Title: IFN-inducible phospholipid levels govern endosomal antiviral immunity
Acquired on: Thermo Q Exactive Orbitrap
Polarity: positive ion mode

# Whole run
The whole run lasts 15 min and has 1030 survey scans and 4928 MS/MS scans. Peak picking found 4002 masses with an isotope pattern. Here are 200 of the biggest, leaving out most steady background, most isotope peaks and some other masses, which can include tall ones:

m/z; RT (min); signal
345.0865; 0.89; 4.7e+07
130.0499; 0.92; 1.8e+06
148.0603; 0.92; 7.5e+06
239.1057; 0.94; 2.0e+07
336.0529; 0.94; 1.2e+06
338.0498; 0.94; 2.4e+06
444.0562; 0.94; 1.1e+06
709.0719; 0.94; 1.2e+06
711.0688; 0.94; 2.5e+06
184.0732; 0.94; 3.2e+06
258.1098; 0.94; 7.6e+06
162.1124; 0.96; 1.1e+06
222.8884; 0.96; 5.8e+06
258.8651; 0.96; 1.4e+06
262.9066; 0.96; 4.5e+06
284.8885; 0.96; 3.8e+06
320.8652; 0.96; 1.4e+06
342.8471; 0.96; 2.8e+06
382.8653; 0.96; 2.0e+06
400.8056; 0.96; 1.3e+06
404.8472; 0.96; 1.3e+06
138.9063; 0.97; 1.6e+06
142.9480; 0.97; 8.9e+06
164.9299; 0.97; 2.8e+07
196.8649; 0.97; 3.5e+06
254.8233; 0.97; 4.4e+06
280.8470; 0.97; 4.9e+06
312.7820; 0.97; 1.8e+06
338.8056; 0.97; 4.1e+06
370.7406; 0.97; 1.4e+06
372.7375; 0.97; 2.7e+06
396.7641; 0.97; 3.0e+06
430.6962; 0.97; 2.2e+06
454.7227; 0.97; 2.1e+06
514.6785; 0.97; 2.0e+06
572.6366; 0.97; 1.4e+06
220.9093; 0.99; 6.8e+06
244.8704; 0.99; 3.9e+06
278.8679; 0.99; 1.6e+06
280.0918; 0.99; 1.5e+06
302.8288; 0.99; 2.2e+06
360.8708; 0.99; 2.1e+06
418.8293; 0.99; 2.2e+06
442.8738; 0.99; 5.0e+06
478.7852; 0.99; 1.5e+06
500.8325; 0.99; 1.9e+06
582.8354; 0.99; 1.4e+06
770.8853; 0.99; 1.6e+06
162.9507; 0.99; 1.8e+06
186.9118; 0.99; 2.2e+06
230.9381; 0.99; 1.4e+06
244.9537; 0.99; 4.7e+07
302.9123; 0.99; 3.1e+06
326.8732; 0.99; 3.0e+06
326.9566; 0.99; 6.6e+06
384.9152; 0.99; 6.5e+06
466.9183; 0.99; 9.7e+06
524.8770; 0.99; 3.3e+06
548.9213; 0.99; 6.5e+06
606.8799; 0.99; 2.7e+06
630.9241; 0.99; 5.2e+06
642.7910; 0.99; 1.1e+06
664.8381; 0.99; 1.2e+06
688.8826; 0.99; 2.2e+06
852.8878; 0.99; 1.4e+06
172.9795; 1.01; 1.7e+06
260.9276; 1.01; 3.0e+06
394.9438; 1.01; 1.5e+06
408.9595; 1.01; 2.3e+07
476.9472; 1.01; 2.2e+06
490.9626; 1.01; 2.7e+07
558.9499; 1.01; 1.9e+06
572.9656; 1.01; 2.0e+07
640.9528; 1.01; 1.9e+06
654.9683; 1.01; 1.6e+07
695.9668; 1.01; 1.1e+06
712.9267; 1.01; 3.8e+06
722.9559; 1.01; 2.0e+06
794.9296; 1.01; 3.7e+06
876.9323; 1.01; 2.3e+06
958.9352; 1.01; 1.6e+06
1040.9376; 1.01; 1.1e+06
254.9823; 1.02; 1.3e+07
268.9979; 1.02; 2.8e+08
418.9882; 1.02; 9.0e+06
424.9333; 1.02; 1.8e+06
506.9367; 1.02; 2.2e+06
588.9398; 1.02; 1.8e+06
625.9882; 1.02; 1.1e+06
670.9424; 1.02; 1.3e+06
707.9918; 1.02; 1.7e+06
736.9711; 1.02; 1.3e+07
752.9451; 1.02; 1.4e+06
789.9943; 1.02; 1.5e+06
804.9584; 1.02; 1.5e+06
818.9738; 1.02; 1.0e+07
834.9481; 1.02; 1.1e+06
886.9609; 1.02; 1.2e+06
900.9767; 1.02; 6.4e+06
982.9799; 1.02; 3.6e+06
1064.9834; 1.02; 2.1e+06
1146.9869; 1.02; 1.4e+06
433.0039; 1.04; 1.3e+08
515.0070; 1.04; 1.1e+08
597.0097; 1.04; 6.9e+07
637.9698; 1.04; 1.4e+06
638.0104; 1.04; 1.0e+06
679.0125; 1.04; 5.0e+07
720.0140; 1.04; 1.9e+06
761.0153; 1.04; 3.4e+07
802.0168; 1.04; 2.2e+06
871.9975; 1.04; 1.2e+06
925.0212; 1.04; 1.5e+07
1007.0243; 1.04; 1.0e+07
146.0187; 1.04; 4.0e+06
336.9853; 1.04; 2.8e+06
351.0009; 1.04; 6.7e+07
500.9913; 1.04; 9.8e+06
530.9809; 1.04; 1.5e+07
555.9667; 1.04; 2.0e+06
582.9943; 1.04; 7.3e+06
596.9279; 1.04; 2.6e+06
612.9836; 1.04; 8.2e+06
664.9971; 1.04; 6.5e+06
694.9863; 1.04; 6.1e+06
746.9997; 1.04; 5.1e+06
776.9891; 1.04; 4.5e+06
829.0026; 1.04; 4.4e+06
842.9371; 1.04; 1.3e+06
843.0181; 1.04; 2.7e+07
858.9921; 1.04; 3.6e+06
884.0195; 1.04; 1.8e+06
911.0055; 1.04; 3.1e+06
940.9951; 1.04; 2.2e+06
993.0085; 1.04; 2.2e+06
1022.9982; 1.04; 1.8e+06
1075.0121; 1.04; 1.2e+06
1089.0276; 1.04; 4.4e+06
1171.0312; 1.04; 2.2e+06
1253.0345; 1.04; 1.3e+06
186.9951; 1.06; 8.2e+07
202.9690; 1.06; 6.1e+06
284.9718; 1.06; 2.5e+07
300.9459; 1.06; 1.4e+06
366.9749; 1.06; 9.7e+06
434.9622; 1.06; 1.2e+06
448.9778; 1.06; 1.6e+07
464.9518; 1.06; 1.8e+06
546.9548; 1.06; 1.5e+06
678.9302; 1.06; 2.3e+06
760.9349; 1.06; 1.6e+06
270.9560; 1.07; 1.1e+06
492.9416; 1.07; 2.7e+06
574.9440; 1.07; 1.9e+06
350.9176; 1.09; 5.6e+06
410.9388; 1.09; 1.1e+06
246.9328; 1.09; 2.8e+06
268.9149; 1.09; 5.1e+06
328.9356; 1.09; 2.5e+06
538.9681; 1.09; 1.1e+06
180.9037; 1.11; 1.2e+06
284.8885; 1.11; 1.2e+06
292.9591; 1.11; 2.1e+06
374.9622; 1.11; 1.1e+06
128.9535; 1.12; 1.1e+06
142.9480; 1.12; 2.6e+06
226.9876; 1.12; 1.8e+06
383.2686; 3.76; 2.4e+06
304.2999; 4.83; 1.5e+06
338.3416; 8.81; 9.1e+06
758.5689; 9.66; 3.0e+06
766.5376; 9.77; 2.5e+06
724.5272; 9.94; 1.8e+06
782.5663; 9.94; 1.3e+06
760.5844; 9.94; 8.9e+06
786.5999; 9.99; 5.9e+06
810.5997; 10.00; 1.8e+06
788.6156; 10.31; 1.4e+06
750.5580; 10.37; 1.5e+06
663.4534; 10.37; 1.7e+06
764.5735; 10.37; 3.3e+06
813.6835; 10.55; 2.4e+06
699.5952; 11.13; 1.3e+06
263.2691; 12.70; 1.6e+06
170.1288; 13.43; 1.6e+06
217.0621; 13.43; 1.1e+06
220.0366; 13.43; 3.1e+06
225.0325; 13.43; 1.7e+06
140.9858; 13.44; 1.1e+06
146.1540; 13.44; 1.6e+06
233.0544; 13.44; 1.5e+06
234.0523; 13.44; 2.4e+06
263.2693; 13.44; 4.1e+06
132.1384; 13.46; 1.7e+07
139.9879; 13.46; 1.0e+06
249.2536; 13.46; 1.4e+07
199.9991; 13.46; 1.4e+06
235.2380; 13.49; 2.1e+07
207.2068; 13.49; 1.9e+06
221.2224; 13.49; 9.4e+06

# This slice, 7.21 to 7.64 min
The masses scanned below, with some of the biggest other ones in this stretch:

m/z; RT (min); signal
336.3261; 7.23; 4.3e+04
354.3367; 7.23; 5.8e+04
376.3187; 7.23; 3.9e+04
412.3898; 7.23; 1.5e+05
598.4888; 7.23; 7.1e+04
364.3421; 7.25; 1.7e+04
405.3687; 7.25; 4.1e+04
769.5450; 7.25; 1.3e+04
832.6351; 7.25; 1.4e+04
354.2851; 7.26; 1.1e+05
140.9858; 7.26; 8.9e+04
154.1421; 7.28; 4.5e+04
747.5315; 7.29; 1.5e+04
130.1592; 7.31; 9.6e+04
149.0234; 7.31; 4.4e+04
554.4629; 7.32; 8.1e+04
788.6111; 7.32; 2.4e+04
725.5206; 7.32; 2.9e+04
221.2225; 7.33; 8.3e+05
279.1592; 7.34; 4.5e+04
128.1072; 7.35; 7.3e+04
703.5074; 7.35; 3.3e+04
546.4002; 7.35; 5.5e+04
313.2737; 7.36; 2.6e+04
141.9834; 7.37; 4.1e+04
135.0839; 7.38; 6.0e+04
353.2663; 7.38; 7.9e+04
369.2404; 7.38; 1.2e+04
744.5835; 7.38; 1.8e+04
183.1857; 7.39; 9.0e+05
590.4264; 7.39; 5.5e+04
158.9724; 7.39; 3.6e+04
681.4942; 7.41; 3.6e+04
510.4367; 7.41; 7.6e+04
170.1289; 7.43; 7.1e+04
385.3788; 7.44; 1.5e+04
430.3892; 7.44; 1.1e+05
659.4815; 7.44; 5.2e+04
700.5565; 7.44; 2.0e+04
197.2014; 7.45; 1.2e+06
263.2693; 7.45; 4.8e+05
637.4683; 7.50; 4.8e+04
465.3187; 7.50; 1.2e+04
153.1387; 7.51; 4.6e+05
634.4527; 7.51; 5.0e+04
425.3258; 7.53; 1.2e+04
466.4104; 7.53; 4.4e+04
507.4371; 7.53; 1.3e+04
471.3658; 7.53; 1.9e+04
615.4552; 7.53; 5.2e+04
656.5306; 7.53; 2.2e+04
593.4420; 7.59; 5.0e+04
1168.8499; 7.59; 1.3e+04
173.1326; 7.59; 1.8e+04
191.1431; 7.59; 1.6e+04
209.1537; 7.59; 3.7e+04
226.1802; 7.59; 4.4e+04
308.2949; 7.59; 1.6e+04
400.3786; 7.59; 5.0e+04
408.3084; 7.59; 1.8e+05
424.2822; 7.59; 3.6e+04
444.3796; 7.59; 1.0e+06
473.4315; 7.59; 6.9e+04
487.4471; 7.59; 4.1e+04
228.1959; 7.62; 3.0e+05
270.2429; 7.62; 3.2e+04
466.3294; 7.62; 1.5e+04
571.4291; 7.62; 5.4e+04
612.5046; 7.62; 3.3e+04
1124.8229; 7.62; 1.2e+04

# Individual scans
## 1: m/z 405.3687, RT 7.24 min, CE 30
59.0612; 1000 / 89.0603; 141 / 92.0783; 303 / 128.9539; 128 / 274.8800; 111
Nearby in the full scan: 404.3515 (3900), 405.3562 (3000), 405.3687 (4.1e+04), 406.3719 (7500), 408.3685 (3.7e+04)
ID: By mass alone: 89.0603 C4H9O2+, 59.0612 C2H7N2+. No confident formula. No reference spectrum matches.

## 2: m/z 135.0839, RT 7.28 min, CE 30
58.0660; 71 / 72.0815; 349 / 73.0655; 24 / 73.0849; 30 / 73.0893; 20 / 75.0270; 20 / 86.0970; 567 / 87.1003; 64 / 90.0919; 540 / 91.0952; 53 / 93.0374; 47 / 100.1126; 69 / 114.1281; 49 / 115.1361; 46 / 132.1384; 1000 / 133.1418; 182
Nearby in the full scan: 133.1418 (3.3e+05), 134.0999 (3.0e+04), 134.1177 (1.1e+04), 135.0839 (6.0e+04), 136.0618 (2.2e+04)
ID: By mass alone: 72.0815 C4H10N+. No confident formula. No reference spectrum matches.

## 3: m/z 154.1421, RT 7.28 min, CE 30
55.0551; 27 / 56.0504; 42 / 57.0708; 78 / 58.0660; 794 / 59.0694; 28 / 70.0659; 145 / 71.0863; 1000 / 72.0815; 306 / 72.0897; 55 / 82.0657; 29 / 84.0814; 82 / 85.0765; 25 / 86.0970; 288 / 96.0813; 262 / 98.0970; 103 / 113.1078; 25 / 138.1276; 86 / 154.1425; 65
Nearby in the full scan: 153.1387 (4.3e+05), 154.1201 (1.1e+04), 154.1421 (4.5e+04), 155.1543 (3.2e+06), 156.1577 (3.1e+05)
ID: Composition C9H17N2+; not identified further. What was isolated is the M+1 isotope of that ion. Estimated probability 0.97.

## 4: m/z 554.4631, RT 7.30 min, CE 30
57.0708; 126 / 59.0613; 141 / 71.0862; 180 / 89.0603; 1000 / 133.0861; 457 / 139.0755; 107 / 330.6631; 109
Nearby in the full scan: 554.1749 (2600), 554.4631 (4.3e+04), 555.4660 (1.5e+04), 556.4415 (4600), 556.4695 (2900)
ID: [M+NH4]+ of C29H60O8; a weak lead is CCCCCCCCCCCCCCCOCCOCCOCCOCCOCCOCCOCCO or something close to it. Estimated probability 0.54. Likely class: Organooxygen compounds.
Fragment ions: 57.0708 C4H9+; 71.0862 C5H11+; 139.0755 C8H11O2+

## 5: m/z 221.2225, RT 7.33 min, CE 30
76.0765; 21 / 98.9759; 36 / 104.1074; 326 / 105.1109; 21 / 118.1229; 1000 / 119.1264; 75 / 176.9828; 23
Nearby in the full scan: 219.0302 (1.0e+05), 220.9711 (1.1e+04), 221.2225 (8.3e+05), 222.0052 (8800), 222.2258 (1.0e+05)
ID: By mass alone: 118.1229 C6H16NO+, 104.1074 C5H14NO+. Commonly read as 104.1074 (choline), though other structures fit. No confident formula. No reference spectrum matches.

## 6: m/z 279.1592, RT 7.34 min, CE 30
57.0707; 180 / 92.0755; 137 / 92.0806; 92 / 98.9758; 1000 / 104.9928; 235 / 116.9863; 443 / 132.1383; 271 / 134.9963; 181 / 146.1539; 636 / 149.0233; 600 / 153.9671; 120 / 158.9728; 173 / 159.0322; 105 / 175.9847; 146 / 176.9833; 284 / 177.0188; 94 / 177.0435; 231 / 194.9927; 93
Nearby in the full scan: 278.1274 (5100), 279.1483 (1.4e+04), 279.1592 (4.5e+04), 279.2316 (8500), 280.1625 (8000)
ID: Composition C16H23O4+; not identified further. Some main peaks are unassigned, so the spectrum may be mixed.

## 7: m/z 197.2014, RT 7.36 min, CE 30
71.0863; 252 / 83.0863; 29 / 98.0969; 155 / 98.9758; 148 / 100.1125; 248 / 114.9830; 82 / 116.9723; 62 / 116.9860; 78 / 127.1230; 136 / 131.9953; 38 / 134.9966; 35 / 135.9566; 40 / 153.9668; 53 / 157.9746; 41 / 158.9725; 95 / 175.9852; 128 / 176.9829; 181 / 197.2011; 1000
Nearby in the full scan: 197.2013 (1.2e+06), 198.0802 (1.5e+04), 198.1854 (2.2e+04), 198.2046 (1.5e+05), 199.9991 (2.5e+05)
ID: Tentative composition C12H25N2+. This spectrum alone may not be enough to confirm it.

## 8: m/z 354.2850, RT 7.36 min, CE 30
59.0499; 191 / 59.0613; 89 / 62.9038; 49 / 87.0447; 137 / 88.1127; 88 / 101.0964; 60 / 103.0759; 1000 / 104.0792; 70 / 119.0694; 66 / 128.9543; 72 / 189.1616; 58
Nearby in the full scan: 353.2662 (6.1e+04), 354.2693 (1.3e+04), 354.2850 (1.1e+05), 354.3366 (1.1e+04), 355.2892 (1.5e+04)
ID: C17H40NO6+; most likely C17H36O6 as [M+NH4]+. No structure assigned. Estimated probability 0.88. Likely class: Organooxygen compounds. This scan alone may not settle the call.
Fragment ions: 59.0499 C3H7O+; 87.0447 C4H7O2+; 101.0964 C6H13O+; 103.0759 C5H11O2+
Chance of each structure for C17H36O6 [M+NH4]+: CCCCOCCOCCOCOCCOCCOCCCC: 38%; not listed: 62%

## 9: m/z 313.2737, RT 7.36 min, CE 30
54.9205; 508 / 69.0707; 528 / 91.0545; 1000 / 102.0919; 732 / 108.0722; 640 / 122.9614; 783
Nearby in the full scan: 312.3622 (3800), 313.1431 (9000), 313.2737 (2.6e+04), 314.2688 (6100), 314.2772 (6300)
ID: A weak lead: FA 18:1;O methyl ester, C19H36O3, [M+H]+. Some main peaks are unassigned, so the spectrum may be mixed.

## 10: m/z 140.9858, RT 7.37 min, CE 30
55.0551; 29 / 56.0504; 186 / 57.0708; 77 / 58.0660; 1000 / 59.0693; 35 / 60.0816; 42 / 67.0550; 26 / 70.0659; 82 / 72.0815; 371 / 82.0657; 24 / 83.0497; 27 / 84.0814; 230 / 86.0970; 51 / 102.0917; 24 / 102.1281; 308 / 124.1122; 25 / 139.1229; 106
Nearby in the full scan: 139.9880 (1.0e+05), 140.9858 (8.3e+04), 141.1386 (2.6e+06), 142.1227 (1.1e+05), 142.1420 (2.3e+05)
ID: No confident formula. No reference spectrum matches. The spectrum may be mixed.

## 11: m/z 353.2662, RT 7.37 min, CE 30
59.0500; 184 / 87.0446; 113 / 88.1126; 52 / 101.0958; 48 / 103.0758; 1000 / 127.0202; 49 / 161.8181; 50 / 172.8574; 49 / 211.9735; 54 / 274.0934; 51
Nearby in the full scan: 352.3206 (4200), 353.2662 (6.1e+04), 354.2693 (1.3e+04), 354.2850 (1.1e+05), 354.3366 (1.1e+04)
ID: By mass alone: 103.0758 C5H11O2+, 88.1126 C5H14N+, 87.0446 C4H7O2+, 59.0500 C3H7O+. No confident formula. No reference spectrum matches.

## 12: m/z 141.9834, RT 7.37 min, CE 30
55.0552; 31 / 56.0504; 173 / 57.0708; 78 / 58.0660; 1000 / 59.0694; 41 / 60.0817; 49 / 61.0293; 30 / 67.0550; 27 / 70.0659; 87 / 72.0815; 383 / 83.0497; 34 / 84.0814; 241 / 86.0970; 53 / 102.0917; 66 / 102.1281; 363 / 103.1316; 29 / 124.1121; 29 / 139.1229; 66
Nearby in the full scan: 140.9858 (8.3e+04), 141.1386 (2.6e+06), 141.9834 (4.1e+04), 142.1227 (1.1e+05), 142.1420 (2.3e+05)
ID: No confident formula. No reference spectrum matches. The spectrum may be mixed.

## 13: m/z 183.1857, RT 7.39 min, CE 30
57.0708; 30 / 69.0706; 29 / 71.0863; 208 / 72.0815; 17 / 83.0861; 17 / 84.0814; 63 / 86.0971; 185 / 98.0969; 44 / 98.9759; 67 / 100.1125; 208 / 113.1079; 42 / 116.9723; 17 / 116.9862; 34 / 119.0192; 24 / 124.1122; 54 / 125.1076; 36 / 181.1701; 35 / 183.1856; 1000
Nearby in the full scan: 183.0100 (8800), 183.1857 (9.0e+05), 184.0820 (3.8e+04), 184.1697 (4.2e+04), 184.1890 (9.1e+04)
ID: Composition C11H23N2+; not identified further. Estimated probability 0.99.
Fragment ions: 57.0708 C4H9+; 69.0706 C5H9+; 71.0863 C5H11+; 72.0815 C4H10N+; 83.0861 C6H11+; 84.0814 C5H10N+; 86.0971 C5H12N+; 98.0969 C6H12N+; 100.1125 C6H14N+; 113.1079 C6H13N2+; 124.1122 C8H14N+; 125.1076 C7H13N2+; 183.1856 C11H23N2+ precursor

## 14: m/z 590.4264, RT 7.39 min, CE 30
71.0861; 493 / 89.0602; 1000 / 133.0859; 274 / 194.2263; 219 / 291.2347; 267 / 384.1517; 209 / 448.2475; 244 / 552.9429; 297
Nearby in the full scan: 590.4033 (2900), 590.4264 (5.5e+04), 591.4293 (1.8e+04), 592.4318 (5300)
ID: Tentatively CCCCCCCCCc1ccc(OCCOCCOCCOCCOCCOCCOCCOCCO)cc1 (C31H56O9, [M+NH4]+). Estimated probability 0.68.
Fragment ions: 71.0861 C5H11+
Chance of each structure for C31H56O9 [M+NH4]+: CCCCCCCCCc1ccc(OCCOCCOCCOCCOCCOCCOCCOCCO)cc1: 68%; not listed: 32%

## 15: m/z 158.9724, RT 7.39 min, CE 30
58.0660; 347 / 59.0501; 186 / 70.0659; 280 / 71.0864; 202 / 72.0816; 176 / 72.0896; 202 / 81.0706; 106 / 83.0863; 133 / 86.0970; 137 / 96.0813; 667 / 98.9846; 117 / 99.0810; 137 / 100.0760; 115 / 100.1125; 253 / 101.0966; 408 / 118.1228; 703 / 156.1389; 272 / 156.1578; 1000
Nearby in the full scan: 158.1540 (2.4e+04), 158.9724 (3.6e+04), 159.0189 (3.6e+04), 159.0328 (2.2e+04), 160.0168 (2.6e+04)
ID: No confident formula. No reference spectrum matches. The spectrum may be mixed.

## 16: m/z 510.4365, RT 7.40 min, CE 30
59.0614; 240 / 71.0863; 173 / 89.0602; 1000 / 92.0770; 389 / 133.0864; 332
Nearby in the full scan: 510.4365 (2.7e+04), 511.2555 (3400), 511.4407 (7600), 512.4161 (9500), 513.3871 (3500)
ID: C27H60NO7+; most likely C27H56O7 as [M+NH4]+. No structure assigned. Estimated probability 0.74.
Fragment ions: 71.0863 C5H11+
Chance of each structure for C27H56O7 [M+NH4]+: CCCCCCCCCCCCCCCOCCOCCOCCOCCOCCOCCO: 15%; CCCCCCCCCCOCCOCCOCCOCCOCCOCCOCCCCC: 3%; CCCCCCCCCCCCCCCCOCC(CO)(CO)COCCOCCOCCO: 3%; not listed: 79%

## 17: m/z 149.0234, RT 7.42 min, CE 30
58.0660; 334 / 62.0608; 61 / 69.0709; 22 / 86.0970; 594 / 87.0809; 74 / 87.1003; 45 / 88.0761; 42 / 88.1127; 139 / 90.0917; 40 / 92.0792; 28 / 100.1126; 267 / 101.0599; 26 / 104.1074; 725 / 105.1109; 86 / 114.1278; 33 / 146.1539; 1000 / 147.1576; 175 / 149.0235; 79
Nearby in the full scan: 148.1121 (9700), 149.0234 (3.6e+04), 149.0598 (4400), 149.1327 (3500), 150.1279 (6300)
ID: No confident formula. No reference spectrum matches.

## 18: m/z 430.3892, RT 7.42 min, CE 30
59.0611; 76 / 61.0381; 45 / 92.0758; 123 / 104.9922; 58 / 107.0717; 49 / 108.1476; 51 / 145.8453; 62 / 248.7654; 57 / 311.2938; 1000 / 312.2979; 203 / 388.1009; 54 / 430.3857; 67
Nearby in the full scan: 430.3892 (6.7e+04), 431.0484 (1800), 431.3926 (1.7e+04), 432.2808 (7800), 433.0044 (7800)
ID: Tentative composition C25H52NO4+. This scan alone may not settle the call.

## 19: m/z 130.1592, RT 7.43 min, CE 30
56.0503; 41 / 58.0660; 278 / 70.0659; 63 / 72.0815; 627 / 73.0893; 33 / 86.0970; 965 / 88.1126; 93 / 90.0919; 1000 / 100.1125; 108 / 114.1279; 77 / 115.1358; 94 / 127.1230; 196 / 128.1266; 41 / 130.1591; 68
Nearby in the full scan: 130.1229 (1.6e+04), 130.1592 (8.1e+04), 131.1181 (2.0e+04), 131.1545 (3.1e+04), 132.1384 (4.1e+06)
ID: Composition C8H20N+; not identified further. Estimated probability 0.95. Likely class: Organonitrogen compounds.
Fragment ions: 58.0660 C3H8N+; 72.0815 C4H10N+; 86.0970 C5H12N+; 88.1126 C5H14N+; 100.1125 C6H14N+; 114.1279 C7H16N+; 130.1591 C8H20N+ precursor
Chance of each structure for C8H20N [M]+: diethyl-methyl-propylazanium, CCC[N+](C)(CC)CC: 6%; Tetraethylammonium, CC[N+](CC)(CC)CC: 4%; not listed: 90%

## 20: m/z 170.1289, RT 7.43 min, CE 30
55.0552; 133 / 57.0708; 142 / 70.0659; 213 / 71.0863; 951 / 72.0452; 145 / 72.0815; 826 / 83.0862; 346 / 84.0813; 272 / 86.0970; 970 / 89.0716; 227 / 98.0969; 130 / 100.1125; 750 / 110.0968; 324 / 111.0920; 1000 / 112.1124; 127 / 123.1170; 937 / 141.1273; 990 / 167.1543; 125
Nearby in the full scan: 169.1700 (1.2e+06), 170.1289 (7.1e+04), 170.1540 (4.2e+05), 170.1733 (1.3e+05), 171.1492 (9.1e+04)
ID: Tentative composition C8H16N3O+. Estimated probability 0.59. The spectrum may be mixed.
Fragment ions: 55.0552 C4H7+; 57.0708 C4H9+; 70.0659 C4H8N+; 71.0863 C5H11+; 72.0452 C3H6NO+; 72.0815 C4H10N+; 83.0862 C6H11+; 84.0813 C5H10N+; 86.0970 C5H12N+; 89.0716 C3H9N2O+; 98.0969 C6H12N+; 100.1125 C6H14N+; 110.0968 C7H12N+; 111.0920 C6H11N2+; 112.1124 C7H14N+

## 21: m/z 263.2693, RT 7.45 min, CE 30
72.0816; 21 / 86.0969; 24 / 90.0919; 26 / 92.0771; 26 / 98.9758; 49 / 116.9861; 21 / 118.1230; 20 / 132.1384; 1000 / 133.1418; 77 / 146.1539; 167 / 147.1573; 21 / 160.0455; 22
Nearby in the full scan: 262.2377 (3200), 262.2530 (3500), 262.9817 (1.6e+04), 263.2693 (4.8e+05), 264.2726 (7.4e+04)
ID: C14H35N2O2+; most likely C7H17NO as [2M+H]+. No structure assigned. Estimated probability 0.73. Likely class: Organonitrogen compounds. This ion alone may not settle the call.
Fragment ions: 132.1384 C7H18NO+; 146.1539 C8H20NO+

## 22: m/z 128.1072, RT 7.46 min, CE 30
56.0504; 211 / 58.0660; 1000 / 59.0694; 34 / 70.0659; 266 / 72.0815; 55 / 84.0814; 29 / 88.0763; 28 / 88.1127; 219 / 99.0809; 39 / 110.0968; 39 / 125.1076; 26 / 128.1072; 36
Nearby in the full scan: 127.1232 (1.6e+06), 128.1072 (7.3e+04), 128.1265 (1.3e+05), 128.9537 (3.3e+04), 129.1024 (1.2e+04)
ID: C7H14NO+; most likely C7H13NO as [M+H]+. No structure assigned. Estimated probability 0.86. The spectrum may be mixed.
Fragment ions: 56.0504 C3H6N+; 58.0660 C3H8N+; 70.0659 C4H8N+; 72.0815 C4H10N+; 128.1072 C7H14NO+ precursor

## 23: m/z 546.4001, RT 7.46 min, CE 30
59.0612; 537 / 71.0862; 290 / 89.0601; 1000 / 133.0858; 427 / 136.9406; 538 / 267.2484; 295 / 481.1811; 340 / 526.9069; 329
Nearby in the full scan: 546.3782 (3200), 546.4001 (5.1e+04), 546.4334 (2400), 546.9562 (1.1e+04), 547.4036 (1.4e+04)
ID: Tentative composition C29H56NO8+. This spectrum alone may not be enough to confirm it. Some main peaks are unassigned, so the spectrum may be mixed.

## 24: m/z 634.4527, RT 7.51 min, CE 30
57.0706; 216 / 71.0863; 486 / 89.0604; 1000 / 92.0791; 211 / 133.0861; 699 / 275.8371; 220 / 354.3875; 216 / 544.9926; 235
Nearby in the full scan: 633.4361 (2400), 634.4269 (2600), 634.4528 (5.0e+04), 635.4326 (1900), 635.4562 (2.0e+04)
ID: Nonoxynol-9, CCCCCCCCCc1ccc(OCCOCCOCCOCCOCCOCCOCCOCCOCCO)cc1 or a close isomer (C33H60O10, [M+NH4]+). Estimated probability 0.90. Likely class: Phenol ethers.
Fragment ions: 57.0706 C4H9+; 71.0863 C5H11+; 89.0604 C4H9O2+; 133.0861 C6H13O3+
Chance of each structure for C33H60O10 [M+NH4]+: Nonoxynol-9, CCCCCCCCCc1ccc(OCCOCCOCCOCCOCCOCCOCCOCCOCCO)cc1: 34%; CCCCCCCCCc1ccccc1OCCOCCOCCOCCOCCOCCOCCOCCOCCO: 3%; not listed: 63%

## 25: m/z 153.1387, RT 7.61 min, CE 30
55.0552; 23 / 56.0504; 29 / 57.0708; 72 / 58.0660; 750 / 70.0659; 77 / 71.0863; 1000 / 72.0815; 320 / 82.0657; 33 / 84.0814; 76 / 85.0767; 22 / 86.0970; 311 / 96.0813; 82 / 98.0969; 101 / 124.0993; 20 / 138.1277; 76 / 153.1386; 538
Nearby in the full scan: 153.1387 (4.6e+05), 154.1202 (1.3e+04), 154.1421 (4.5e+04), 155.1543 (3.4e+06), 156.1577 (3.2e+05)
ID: Composition C9H17N2+; not identified further. Estimated probability 0.99.
Fragment ions: 57.0708 C4H9+; 58.0660 C3H8N+; 70.0659 C4H8N+; 71.0863 C5H11+; 72.0815 C4H10N+; 84.0814 C5H10N+; 86.0970 C5H12N+; 96.0813 C6H10N+; 98.0969 C6H12N+; 153.1386 C9H17N2+ precursor

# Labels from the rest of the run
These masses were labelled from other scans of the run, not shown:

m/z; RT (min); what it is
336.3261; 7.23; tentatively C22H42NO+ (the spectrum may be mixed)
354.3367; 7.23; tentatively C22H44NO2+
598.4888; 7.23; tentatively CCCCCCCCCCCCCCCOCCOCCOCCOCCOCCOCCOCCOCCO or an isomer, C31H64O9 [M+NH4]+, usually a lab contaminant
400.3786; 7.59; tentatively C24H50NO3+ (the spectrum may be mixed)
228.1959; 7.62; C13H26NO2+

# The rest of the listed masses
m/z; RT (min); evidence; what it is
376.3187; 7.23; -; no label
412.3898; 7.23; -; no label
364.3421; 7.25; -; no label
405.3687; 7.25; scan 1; no label
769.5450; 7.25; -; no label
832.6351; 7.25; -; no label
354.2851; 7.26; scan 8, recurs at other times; probably C17H36O6 [M+NH4]+ (perhaps background, or a peak's tail)
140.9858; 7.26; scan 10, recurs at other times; no label (perhaps background, or a peak's tail)
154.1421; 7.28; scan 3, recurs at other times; perhaps an isotope peak of C9H17N2+ (perhaps background, or a peak's tail)
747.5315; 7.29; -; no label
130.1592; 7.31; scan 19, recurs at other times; C8H20N+ (perhaps background, or a peak's tail)
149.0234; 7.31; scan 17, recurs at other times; no label (perhaps background, or a peak's tail)
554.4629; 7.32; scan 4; tentatively CCCCCCCCCCCCCCCOCCOCCOCCOCCOCCOCCOCCO or an isomer, C29H60O8 [M+NH4]+, usually a lab contaminant
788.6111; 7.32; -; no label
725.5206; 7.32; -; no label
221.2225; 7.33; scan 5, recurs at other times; no label (perhaps background, or a peak's tail)
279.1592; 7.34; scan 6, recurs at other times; probably C16H23O4+ (the spectrum may be mixed) (perhaps background, or a peak's tail)
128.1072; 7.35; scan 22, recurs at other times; probably C7H13NO [M+H]+ (the spectrum may be mixed) (perhaps background, or a peak's tail)
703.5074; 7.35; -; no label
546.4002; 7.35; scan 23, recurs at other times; tentatively C29H56NO8+ (the spectrum may be mixed) (perhaps background, or a peak's tail)
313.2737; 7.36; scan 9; tentatively FA 18:1;O methyl ester, C19H36O3 [M+H]+ (the spectrum may be mixed)
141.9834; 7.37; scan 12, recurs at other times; no label (perhaps background, or a peak's tail)
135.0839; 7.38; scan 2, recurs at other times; no label (perhaps background, or a peak's tail)
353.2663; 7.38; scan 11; no label
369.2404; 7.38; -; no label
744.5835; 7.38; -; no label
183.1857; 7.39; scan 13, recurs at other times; C11H23N2+ (perhaps background, or a peak's tail)
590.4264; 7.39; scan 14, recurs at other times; tentatively CCCCCCCCCc1ccc(OCCOCCOCCOCCOCCOCCOCCOCCO)cc1, C31H56O9 [M+NH4]+, usually a lab contaminant (perhaps background, or a peak's tail)
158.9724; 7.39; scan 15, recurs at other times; no label (perhaps background, or a peak's tail)
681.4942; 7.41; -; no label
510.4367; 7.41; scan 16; probably C27H56O7 [M+NH4]+
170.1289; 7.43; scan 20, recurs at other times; tentatively C8H16N3O+ (the spectrum may be mixed) (perhaps background, or a peak's tail)
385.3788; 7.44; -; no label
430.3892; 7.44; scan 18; tentatively C25H52NO4+
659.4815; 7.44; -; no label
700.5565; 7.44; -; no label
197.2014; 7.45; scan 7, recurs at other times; tentatively C12H25N2+ (perhaps background, or a peak's tail)
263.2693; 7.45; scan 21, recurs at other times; probably C7H17NO [2M+H]+ (perhaps background, or a peak's tail)
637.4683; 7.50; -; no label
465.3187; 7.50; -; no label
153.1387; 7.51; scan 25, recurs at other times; C9H17N2+ (perhaps background, or a peak's tail)
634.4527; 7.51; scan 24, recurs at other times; Nonoxynol-9 or an isomer, C33H60O10 [M+NH4]+, usually a lab contaminant (perhaps background, or a peak's tail)
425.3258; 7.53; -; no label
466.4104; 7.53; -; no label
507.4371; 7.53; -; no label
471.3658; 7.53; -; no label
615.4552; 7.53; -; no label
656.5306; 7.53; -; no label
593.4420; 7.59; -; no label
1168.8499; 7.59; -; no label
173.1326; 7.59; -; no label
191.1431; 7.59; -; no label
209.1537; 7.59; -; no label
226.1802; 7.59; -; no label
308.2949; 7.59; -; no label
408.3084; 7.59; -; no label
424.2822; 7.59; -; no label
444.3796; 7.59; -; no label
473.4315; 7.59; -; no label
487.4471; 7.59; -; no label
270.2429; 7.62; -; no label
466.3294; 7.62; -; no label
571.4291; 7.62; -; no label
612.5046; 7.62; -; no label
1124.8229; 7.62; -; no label